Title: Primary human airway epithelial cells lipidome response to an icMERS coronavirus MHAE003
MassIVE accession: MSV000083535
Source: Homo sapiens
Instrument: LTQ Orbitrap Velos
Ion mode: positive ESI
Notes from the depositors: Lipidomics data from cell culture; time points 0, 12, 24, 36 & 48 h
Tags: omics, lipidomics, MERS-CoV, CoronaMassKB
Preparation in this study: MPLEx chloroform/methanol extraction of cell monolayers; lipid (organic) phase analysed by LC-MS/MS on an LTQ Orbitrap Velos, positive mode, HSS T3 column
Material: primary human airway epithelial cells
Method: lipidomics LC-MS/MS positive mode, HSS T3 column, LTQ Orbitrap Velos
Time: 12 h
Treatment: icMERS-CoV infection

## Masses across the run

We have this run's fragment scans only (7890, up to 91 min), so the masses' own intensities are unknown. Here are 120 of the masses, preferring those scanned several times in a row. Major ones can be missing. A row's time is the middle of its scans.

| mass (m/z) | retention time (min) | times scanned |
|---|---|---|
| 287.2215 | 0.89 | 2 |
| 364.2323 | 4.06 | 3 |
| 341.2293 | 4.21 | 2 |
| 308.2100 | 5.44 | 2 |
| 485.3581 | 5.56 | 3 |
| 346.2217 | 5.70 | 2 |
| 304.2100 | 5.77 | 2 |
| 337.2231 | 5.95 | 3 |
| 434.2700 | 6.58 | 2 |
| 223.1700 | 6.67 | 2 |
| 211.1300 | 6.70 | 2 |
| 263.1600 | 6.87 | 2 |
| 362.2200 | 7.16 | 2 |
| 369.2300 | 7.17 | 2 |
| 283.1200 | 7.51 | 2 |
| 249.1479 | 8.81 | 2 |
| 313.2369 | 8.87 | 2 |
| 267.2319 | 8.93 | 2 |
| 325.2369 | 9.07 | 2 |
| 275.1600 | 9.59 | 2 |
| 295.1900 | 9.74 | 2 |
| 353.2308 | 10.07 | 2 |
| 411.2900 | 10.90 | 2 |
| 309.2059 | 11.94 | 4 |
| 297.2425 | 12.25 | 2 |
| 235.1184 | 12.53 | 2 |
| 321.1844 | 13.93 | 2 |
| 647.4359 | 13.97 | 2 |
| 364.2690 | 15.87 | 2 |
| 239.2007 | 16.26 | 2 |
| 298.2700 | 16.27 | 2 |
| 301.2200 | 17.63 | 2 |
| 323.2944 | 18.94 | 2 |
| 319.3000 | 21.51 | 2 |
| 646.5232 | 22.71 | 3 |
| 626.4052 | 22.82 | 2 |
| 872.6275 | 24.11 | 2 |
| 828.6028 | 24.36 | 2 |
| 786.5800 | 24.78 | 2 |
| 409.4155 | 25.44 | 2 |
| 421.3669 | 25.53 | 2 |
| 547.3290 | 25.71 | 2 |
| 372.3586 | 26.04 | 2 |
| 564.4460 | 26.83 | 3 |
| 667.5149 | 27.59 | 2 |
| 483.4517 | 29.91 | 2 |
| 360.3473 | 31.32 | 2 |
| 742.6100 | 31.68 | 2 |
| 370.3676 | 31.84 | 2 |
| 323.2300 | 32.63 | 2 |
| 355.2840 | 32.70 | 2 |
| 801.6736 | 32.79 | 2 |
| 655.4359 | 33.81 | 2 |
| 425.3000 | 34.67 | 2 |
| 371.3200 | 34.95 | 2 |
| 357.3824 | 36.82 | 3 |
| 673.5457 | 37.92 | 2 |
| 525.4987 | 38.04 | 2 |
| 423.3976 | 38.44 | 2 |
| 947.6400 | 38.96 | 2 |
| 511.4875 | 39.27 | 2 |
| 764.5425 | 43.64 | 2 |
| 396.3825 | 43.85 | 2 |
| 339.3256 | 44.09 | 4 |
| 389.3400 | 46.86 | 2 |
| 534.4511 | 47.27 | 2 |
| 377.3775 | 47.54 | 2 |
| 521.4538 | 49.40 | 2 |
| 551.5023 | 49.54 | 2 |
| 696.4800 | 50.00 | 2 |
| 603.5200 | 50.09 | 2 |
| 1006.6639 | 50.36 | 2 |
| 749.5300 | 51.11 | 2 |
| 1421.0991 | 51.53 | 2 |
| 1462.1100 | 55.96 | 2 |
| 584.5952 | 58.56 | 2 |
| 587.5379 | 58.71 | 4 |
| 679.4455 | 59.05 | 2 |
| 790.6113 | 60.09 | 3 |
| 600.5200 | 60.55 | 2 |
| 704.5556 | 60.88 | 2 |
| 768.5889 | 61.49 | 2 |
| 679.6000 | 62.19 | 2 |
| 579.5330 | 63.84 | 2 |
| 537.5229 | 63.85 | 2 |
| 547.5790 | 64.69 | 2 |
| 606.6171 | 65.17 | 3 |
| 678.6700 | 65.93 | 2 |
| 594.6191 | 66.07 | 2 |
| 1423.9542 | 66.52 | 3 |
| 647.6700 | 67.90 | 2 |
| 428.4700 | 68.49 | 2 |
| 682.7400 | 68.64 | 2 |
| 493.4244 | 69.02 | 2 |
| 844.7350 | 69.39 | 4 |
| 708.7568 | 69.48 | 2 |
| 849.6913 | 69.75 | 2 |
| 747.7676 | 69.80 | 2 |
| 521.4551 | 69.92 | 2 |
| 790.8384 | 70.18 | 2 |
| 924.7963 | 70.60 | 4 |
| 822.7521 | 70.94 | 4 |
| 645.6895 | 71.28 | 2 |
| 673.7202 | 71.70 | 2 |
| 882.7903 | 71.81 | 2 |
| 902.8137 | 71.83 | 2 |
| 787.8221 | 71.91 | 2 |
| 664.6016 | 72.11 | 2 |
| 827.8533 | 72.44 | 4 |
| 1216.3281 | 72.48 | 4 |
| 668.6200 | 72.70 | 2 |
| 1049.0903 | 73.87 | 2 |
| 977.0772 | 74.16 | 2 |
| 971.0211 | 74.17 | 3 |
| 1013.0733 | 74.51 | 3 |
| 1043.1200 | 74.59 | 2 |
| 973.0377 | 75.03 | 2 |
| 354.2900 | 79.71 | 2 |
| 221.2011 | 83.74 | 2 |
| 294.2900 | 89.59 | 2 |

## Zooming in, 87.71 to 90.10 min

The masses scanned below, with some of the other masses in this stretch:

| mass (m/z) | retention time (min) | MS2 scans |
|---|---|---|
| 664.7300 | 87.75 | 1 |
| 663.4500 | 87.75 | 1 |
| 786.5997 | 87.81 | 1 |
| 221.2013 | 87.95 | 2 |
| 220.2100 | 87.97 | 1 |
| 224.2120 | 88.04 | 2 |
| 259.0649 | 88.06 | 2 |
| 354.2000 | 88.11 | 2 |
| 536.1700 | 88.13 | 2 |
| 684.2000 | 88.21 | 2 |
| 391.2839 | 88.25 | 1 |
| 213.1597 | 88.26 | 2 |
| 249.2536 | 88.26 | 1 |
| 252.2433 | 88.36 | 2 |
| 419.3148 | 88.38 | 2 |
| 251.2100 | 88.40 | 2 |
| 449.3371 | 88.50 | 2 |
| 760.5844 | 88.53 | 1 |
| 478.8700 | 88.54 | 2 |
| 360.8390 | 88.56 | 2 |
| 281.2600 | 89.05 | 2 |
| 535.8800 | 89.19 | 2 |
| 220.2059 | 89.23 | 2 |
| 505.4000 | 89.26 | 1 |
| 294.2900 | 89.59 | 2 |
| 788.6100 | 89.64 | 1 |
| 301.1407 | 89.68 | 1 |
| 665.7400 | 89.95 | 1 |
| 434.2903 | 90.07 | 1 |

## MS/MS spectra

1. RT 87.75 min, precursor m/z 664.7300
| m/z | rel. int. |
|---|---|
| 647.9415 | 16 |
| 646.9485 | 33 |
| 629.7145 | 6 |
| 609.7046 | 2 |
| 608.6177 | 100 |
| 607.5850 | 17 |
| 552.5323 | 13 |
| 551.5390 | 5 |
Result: Reads as inorganic or metal-containing ion. A better scan would help confirm this.

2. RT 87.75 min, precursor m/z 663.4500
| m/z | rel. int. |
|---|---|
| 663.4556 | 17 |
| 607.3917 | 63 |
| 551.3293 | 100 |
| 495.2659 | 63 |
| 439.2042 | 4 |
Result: [M+H]+ of C42H63O4P, probably Tris(2,4-di-tert-butylphenyl)phosphate, CC(C)(C)c1ccc(OP(=O)(Oc2ccc(C(C)(C)C)cc2C(C)(C)C)Oc2ccc(C(C)(C)C)cc2C(C)(C)C)c(C(C)(C)C)c1.
Chance of each structure for C42H63O4P [M+H]+:
0.80 Tris(2,4-di-tert-butylphenyl)phosphate, CC(C)(C)c1ccc(OP(=O)(Oc2ccc(C(C)(C)C)cc2C(C)(C)C)Oc2ccc(C(C)(C)C)cc2C(C)(C)C)c(C(C)(C)C)c1
0.04 tris(3,5-ditert-butylphenyl) phosphate, CC(C)(C)c1cc(OP(=O)(Oc2cc(C(C)(C)C)cc(C(C)(C)C)c2)Oc2cc(C(C)(C)C)cc(C(C)(C)C)c2)cc(C(C)(C)C)c1
0.16 none of these
Fragment ions:
439.2042 = C26H32O4P+
495.2659 = C30H40O4P+
551.3293 = C34H48O4P+
607.3917 = C38H56O4P+ (loss of C4H8)
663.4556 = C42H64O4P+ precursor

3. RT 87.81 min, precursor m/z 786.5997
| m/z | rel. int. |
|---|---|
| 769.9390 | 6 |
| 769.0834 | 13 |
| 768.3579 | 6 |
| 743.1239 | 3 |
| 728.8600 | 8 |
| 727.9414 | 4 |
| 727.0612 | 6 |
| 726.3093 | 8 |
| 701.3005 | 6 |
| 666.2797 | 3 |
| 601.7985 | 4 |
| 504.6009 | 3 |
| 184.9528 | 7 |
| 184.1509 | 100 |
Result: Best ion formula, uncertain: C44H85NO8P+. Much of the strong signal is not assigned to this ion.

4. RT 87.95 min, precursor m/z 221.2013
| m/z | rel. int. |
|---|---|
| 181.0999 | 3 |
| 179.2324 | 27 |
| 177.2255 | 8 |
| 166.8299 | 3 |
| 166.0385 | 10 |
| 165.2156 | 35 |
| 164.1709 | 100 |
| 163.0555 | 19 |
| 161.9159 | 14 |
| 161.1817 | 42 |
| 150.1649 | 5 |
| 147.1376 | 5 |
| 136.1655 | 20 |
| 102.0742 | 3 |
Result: Best ion formula, uncertain: C14H25N2+. Another ion of the same compound would help confirm this. Much of the strong signal is not assigned to this ion.

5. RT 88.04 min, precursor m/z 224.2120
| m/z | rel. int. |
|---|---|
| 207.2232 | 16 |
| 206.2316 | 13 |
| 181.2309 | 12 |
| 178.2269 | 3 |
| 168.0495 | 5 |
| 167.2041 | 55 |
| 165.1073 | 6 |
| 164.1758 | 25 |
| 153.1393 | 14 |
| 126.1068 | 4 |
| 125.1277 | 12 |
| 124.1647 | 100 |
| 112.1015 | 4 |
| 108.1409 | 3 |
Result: Composition C13H26N3+; not identified further. A better scan would help confirm this. Much of the strong signal is not assigned to this ion.

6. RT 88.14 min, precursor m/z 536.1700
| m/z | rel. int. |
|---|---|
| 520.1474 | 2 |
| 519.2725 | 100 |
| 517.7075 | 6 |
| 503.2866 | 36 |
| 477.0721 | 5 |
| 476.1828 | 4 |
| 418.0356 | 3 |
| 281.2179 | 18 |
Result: Reads as siloxane background ion. A better scan would help confirm this.

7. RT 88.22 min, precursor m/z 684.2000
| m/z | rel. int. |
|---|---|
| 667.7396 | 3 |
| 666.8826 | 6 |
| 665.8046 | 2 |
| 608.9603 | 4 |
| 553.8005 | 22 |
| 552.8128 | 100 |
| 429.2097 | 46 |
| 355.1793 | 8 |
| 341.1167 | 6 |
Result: Reads as siloxane background ion. A better scan would help confirm this.

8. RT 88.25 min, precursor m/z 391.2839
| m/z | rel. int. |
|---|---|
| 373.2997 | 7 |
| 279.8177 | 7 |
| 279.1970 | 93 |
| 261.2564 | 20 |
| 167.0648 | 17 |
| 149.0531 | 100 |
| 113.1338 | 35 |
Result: Best ion formula, uncertain: C24H39O4+.

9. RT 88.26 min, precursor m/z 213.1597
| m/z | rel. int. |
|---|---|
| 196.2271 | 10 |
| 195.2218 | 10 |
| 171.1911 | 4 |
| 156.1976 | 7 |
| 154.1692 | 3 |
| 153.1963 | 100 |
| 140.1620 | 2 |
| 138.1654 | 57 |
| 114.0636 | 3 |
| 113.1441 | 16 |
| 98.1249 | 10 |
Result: Composition C11H21N2O2+; not identified further. A better scan would help confirm this. Much of the strong signal is not assigned to this ion.

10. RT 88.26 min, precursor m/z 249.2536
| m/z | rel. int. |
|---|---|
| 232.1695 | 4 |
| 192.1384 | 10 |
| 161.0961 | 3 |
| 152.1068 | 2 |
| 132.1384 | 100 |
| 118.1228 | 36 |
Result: Small ions: 132.1384 C7H18NO+, 118.1228 C6H16NO+.

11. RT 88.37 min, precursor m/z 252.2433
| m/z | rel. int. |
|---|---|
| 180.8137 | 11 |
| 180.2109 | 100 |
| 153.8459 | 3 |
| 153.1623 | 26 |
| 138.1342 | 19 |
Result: Composition C15H30N3+; not identified further. A better scan would help confirm this. Much of the strong signal is not assigned to this ion.

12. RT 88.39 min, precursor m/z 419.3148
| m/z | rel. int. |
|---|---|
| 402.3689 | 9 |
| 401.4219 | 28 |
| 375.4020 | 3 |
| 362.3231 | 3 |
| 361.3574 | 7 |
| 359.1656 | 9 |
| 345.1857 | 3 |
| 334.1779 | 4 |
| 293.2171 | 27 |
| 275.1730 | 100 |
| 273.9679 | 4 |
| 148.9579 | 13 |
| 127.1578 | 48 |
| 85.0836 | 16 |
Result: Best ion formula, uncertain: C26H43O4+. Much of the strong signal is not assigned to this ion.

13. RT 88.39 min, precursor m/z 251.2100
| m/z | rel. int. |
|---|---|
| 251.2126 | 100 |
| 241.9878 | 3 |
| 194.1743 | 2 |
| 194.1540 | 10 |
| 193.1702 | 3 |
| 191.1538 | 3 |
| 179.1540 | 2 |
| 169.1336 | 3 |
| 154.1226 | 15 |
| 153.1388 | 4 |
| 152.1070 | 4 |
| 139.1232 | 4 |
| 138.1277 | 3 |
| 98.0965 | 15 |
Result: Formula candidates: C15H27N2O+, score 0.57. Top candidate: [M+H]+ of C15H26N2O. Under C15H27N2O+: fragment formulas: 194.1540 C12H20NO+, 193.1702 C12H21N2+, 191.1538 C12H19N2+, 179.1540 C11H19N2+, 169.1336 C9H17N2O+, 154.1226 C9H16NO+, 153.1388 C9H17N2+, 152.1070 C9H14NO+, 139.1232 C8H15N2+, 138.1277 C9H16N+, 98.0965 C6H12N+.

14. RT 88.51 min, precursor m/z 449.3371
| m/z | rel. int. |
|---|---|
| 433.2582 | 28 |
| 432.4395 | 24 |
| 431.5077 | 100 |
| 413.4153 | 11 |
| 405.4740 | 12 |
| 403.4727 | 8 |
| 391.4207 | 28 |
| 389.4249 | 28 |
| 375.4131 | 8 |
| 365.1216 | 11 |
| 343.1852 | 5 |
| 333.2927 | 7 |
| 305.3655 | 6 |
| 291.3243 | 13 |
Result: Best ion formula, uncertain: C26H45N2O4+. A better scan would help confirm this. Much of the strong signal is not assigned to this ion.

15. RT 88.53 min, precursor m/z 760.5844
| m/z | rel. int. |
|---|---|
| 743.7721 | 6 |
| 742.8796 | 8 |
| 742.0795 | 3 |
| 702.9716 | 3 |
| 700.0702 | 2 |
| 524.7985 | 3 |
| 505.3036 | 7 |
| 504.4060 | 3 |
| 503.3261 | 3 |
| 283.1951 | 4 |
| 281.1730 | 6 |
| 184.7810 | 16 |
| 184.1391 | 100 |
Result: Composition C42H83NO8P+; not identified further. A better scan would help confirm this.

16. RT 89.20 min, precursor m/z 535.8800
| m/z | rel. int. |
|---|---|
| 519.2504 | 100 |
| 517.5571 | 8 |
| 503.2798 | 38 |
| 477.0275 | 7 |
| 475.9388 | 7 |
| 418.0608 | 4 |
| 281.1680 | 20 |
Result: Reads as siloxane background ion. A better scan would help confirm this.

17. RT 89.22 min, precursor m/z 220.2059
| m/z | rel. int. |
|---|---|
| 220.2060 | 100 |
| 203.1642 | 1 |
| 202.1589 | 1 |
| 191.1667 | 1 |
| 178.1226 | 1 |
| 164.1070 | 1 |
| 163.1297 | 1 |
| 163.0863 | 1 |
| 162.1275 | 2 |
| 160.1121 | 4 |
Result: Best ion formula, uncertain: C15H26N+.

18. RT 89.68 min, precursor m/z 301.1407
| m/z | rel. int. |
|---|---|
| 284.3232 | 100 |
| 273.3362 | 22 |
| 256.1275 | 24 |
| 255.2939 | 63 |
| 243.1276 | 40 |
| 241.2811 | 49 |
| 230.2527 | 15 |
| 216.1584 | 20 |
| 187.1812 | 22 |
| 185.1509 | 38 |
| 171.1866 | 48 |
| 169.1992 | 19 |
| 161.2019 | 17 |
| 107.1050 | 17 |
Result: Best ion formula, uncertain: C16H22NaO4+. Another ion of the same compound would help confirm this.

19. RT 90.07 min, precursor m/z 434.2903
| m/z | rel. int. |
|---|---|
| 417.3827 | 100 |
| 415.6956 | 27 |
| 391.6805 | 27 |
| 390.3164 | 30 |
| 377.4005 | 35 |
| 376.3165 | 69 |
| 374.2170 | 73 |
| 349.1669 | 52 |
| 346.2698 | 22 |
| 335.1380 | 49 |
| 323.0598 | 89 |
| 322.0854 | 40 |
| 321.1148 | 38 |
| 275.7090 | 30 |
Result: Best ion formula, uncertain: C25H40NO5+. A better scan would help confirm this. Much of the strong signal is not assigned to this ion.

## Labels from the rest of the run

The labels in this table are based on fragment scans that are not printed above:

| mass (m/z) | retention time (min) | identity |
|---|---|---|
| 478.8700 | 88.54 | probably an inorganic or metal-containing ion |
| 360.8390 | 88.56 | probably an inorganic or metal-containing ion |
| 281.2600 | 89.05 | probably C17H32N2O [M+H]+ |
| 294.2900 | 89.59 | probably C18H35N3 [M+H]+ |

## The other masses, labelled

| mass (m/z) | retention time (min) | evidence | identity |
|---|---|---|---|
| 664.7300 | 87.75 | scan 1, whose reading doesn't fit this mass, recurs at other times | no label (perhaps background, or a peak's tail) |
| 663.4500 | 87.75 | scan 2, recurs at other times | likely Tris(2,4-di-tert-butylphenyl)phosphate, C42H63O4P [M+H]+, usually a lab contaminant (perhaps background, or a peak's tail) |
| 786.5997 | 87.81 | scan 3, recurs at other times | tentatively C44H85NO8P+ (the spectrum may be mixed) (perhaps background, or a peak's tail) |
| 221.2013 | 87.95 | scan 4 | tentatively C14H25N2+ (the spectrum may be mixed) |
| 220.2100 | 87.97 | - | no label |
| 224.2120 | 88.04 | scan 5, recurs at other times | probably C13H26N3+ (the spectrum may be mixed) (perhaps background, or a peak's tail) |
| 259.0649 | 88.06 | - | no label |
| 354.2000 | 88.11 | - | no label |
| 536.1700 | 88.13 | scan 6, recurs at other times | probably a siloxane background ion (perhaps background, or a peak's tail) |
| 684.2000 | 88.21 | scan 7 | probably a siloxane background ion |
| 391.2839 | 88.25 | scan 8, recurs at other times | tentatively C24H39O4+ (perhaps background, or a peak's tail) |
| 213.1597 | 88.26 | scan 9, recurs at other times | probably C11H21N2O2+ (the spectrum may be mixed) (perhaps background, or a peak's tail) |
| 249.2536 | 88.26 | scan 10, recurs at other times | no label (perhaps background, or a peak's tail) |
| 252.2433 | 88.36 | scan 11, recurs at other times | probably C15H30N3+ (the spectrum may be mixed) (perhaps background, or a peak's tail) |
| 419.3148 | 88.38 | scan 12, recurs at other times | tentatively C26H43O4+ (the spectrum may be mixed) (perhaps background, or a peak's tail) |
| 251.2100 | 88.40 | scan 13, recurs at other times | no label (perhaps background, or a peak's tail) |
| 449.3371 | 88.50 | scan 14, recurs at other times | tentatively C26H45N2O4+ (the spectrum may be mixed) (perhaps background, or a peak's tail) |
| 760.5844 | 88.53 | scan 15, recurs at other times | probably C42H83NO8P+ (perhaps background, or a peak's tail) |
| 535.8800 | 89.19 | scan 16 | probably a siloxane background ion |
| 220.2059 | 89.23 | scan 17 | tentatively C15H26N+ |
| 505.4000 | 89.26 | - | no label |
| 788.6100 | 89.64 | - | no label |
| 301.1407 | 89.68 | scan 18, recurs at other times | tentatively C16H22NaO4+ (perhaps background, or a peak's tail) |
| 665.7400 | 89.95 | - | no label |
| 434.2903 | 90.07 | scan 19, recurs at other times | tentatively C25H40NO5+ (the spectrum may be mixed) (perhaps background, or a peak's tail) |